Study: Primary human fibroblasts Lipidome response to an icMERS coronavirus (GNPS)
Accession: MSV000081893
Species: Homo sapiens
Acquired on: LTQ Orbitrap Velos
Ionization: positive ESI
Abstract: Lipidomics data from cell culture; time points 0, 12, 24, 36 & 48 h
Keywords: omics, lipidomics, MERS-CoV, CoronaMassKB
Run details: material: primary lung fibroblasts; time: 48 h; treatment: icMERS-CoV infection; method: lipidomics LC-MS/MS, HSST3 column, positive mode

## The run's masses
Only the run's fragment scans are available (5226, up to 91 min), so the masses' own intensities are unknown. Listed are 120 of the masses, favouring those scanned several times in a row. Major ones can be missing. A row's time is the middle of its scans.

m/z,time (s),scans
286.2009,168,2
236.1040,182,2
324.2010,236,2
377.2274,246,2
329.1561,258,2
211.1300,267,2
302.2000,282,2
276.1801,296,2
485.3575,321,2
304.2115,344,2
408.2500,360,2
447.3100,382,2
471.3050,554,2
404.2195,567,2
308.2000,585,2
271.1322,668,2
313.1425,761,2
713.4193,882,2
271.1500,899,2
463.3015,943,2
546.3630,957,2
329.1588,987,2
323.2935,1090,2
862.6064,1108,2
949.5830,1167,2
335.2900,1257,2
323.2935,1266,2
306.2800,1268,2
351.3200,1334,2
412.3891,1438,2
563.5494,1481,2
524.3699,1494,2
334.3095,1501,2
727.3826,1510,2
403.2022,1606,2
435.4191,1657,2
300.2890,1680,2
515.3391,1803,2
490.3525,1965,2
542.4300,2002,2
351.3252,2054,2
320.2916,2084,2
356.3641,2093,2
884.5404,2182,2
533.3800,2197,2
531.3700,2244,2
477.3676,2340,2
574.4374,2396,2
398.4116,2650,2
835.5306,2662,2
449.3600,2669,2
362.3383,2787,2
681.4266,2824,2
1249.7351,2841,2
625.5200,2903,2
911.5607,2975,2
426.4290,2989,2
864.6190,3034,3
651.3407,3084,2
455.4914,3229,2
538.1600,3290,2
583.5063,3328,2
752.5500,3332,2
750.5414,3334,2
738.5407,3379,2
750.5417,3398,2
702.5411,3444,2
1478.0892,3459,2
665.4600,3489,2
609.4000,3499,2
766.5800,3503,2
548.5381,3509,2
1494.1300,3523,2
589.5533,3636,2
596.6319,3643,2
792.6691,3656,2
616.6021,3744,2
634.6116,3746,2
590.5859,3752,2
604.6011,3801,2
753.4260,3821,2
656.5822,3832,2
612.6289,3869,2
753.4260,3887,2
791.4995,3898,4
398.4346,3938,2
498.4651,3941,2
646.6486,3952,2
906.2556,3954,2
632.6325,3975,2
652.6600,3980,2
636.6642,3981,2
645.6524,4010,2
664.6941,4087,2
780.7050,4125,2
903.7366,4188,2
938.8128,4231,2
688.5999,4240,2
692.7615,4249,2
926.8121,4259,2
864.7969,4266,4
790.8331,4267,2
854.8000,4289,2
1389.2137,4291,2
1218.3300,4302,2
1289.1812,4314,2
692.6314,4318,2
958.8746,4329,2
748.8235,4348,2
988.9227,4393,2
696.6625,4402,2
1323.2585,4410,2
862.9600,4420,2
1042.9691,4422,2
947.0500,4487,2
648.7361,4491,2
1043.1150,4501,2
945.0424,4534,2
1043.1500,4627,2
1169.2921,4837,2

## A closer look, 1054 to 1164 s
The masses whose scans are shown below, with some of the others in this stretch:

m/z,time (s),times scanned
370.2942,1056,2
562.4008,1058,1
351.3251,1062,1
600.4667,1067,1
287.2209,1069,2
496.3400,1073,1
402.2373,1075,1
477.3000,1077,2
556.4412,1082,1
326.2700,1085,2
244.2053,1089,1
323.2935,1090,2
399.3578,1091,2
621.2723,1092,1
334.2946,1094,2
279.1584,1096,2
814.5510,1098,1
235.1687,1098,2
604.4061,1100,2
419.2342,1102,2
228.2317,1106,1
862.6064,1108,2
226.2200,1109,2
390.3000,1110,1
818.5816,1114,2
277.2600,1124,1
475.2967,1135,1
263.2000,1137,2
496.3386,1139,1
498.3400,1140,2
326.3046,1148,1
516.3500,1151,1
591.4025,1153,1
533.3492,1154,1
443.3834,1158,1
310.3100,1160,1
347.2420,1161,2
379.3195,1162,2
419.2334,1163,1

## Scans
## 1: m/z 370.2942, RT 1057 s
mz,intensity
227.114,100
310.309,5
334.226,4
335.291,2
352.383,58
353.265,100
Composition C21H40NO4+; not identified further. A better scan would help confirm this.

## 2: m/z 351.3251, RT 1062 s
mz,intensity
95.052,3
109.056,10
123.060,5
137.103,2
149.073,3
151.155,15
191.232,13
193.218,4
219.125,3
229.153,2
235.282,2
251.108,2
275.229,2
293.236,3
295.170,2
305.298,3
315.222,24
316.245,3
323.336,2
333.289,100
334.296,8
Tentative composition C23H43O2+. A better scan would help confirm this. Some main peaks are unassigned, so the spectrum may be mixed.

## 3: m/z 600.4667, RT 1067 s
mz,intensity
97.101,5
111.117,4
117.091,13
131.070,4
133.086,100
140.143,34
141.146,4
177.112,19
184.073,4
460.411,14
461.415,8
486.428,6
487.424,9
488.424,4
Composition C30H66NO10+; not identified further.
Annotated peaks:
97.101 C7H13+
117.091 C6H13O2+
133.086 C6H13O3+
177.112 C8H17O4+

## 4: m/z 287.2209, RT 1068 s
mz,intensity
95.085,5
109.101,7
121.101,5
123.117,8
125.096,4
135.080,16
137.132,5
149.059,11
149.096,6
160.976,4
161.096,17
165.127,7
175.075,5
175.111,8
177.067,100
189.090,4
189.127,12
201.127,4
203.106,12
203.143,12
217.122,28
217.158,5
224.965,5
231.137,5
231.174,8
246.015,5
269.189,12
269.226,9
Tentative composition C16H31O4+. A better scan would help confirm this.

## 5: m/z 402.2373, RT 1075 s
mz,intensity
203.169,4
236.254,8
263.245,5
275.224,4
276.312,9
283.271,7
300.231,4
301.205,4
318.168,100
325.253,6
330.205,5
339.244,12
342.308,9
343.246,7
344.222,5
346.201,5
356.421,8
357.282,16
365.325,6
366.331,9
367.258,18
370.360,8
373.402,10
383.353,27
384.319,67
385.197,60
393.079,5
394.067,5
Tentative composition C22H32N3O4+.

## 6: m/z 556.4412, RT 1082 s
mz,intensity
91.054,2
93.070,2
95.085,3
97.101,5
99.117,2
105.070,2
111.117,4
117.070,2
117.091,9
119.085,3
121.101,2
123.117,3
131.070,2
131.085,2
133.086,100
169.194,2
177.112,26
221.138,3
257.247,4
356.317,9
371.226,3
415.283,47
Likely Octaethylene glycol monododecyl ether, CCCCCCCCCCCCOCCOCCOCCOCCOCCOCCOCCOCCO or a close isomer (C28H58O9, [M+NH4]+). Class: Organooxygen compounds.
Annotated peaks:
97.101 C7H13+
117.091 C6H13O2+
133.086 C6H13O3+
177.112 C8H17O4+

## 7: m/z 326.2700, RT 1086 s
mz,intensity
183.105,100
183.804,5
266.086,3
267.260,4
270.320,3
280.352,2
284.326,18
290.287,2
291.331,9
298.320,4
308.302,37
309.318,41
Tentative composition C19H36NO3+. A better scan would help confirm this. Some main peaks are unassigned, so the spectrum may be mixed.

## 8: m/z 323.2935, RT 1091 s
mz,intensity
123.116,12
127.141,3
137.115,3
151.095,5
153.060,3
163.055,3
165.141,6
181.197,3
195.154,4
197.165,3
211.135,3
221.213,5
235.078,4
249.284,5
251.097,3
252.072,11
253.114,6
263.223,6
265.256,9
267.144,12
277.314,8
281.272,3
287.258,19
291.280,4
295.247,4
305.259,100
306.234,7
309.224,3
Composition C21H39O2+; not identified further. A better scan would help confirm this. Some main peaks are unassigned, so the spectrum may be mixed.

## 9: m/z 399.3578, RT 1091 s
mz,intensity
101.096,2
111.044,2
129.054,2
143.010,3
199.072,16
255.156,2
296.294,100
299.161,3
Likely pendecamaine, CCCCCCCCCCCCCCCC(=O)NCCC[N+](C)(C)CC(=O)[O-] or a close isomer (C23H46N2O3, [M+H]+). Class: Carboxylic acids and derivatives.
Annotated peaks:
296.294 C19H38NO+

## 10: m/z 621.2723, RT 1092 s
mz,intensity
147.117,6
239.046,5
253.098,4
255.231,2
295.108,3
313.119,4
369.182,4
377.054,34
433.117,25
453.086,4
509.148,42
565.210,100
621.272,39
Tentative formulas, best first: C26H46NaO15+, score 0.11. Losses from the precursor: C4H8 to 565.210. By mass alone: 147.117 C11H15+.

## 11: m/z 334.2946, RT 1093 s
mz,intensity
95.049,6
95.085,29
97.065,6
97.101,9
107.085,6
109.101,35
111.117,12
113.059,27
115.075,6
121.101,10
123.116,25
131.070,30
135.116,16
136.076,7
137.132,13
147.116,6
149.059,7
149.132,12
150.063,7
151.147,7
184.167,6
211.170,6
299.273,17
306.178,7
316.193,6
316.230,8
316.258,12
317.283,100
Tentative composition C18H40NO4+. A better scan would help confirm this.
Annotated peaks:
95.049 C6H7O+
95.085 C7H11+
97.065 C6H9O+
97.101 C7H13+
107.085 C8H11+
109.101 C8H13+
111.117 C8H15+
113.059 C6H9O2+
115.075 C6H11O2+
121.101 C9H13+
123.116 C9H15+
131.070 C6H11O3+
135.116 C10H15+
137.132 C10H17+
147.116 C11H15+
149.132 C11H17+
151.147 C11H19+

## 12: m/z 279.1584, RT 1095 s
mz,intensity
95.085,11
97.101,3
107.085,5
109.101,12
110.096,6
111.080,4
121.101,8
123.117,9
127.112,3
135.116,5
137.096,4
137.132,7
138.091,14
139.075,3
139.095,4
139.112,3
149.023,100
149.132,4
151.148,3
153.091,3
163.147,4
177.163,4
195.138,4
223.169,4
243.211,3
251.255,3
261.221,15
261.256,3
Likely formula C16H22O4 ([M+H]+, ion C16H23O4+). Class: Benzene and substituted derivatives.
Structure candidates for C16H22O4 [M+H]+, most likely first:
Dibutyl phthalate, CCCCOC(=O)c1ccccc1C(=O)OCCCC, p=0.19
Diisobutyl phthalate, CC(C)COC(=O)c1ccccc1C(=O)OCC(C)C, p=0.09
MEHP, CCCCC(CC)COC(=O)c1ccccc1C(=O)O, p=0.09
Octyl hydrogen phthalate, CCCCCCCCOC(=O)c1ccccc1C(=O)O, p=0.06
di-sec-butyl phthalate, CCC(C)OC(=O)c1ccccc1C(=O)OC(C)CC, p=0.03
something else, p=0.54
Annotated peaks:
95.085 C7H11+
107.085 C8H11+
109.101 C8H13+
121.101 C9H13+
123.117 C9H15+
135.116 C10H15+
137.096 C9H13O+
137.132 C10H17+
149.023 C8H5O3+
163.147 C12H19+
223.169 C14H23O2+

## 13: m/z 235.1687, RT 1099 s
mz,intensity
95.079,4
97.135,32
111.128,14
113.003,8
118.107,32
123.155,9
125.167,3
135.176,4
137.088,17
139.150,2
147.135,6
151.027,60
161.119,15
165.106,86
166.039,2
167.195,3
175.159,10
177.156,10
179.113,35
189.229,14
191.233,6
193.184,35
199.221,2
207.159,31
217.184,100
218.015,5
Composition C15H23O2+; not identified further. A better scan would help confirm this. Some main peaks are unassigned, so the spectrum may be mixed.

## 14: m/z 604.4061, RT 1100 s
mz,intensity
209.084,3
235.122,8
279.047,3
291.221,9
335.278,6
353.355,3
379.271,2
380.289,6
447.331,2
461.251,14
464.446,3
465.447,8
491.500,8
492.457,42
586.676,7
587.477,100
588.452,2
Tentative composition C31H58NO10+. A better scan would help confirm this. Some main peaks are unassigned, so the spectrum may be mixed.

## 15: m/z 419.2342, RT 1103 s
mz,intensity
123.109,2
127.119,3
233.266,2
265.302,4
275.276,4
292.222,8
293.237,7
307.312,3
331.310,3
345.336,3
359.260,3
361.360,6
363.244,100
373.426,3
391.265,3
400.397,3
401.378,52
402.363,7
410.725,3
Likely formula C24H35O4P ([M+H]+, ion C24H36O4P+). A better scan would help confirm this.

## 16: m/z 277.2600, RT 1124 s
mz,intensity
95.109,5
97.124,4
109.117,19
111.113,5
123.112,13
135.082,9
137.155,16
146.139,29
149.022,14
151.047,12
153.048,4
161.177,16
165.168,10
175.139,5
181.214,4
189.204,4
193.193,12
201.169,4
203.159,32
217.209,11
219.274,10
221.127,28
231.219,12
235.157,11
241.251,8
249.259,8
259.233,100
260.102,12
Losses from the precursor: C2H6O to 231.219. By mass alone: 161.177 C7H21N4+.

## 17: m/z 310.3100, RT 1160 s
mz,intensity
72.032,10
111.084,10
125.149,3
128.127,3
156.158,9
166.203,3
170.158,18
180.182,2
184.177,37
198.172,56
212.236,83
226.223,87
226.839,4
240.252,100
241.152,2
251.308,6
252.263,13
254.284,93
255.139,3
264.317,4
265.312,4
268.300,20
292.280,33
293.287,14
Tentative composition C20H40NO+. Some main peaks are unassigned, so the spectrum may be mixed.

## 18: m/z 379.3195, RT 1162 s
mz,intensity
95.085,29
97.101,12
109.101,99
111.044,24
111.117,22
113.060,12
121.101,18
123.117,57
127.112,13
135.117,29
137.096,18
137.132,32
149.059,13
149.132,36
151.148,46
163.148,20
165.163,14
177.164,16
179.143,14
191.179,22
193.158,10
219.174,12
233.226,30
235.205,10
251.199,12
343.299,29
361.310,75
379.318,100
Composition C24H43O3+; not identified further.
Annotated peaks:
95.085 C7H11+
97.101 C7H13+
109.101 C8H13+
111.044 C6H7O2+
111.117 C8H15+
113.060 C6H9O2+
121.101 C9H13+
123.117 C9H15+
127.112 C8H15O+
135.117 C10H15+
137.096 C9H13O+
137.132 C10H17+
149.059 C9H9O2+
149.132 C11H17+
151.148 C11H19+
163.148 C12H19+
165.163 C12H21+
177.164 C13H21+
179.143 C12H19O+
191.179 C14H23+
193.158 C13H21O+
219.174 C15H23O+
233.226 C17H29+
235.205 C16H27O+
251.199 C16H27O2+
343.299 C24H39O+
361.310 C24H41O2+
379.318 C24H43O3+ (precursor)

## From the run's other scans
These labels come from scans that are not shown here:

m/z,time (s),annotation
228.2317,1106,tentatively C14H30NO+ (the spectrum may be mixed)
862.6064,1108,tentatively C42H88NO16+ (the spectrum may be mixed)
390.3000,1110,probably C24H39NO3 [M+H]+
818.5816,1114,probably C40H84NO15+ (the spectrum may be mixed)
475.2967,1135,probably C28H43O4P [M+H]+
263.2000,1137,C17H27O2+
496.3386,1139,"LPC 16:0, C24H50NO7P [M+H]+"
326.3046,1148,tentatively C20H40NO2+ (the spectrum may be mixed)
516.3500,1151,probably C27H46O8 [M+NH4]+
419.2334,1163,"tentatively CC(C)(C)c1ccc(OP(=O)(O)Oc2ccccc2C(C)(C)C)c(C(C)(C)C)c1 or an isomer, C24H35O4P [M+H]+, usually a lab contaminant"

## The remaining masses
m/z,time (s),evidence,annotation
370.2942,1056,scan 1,probably C21H40NO4+
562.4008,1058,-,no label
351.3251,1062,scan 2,tentatively C23H43O2+ (the spectrum may be mixed)
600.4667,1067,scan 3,C30H66NO10+
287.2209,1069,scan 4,tentatively C16H31O4+
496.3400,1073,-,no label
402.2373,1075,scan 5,tentatively C22H32N3O4+
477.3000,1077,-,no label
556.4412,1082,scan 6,"likely Octaethylene glycol monododecyl ether or an isomer, C28H58O9 [M+NH4]+, usually a lab contaminant"
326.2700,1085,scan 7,tentatively C19H36NO3+ (the spectrum may be mixed)
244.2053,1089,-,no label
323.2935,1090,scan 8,probably C21H39O2+ (the spectrum may be mixed)
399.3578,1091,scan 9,"likely pendecamaine or an isomer, C23H46N2O3 [M+H]+, usually a lab contaminant"
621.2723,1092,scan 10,no label
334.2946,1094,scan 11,tentatively C18H40NO4+
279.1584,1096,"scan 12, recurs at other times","probably C16H22O4 [M+H]+ (perhaps background, or a peak's tail)"
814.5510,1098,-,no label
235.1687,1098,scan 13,probably C15H23O2+ (the spectrum may be mixed)
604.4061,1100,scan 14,tentatively C31H58NO10+ (the spectrum may be mixed)
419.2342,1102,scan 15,probably C24H35O4P [M+H]+
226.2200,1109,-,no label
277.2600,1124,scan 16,no label
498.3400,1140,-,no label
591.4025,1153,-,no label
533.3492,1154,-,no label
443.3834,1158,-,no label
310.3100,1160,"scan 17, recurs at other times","tentatively C20H40NO+ (the spectrum may be mixed) (perhaps background, or a peak's tail)"
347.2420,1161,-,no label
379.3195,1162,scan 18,C24H43O3+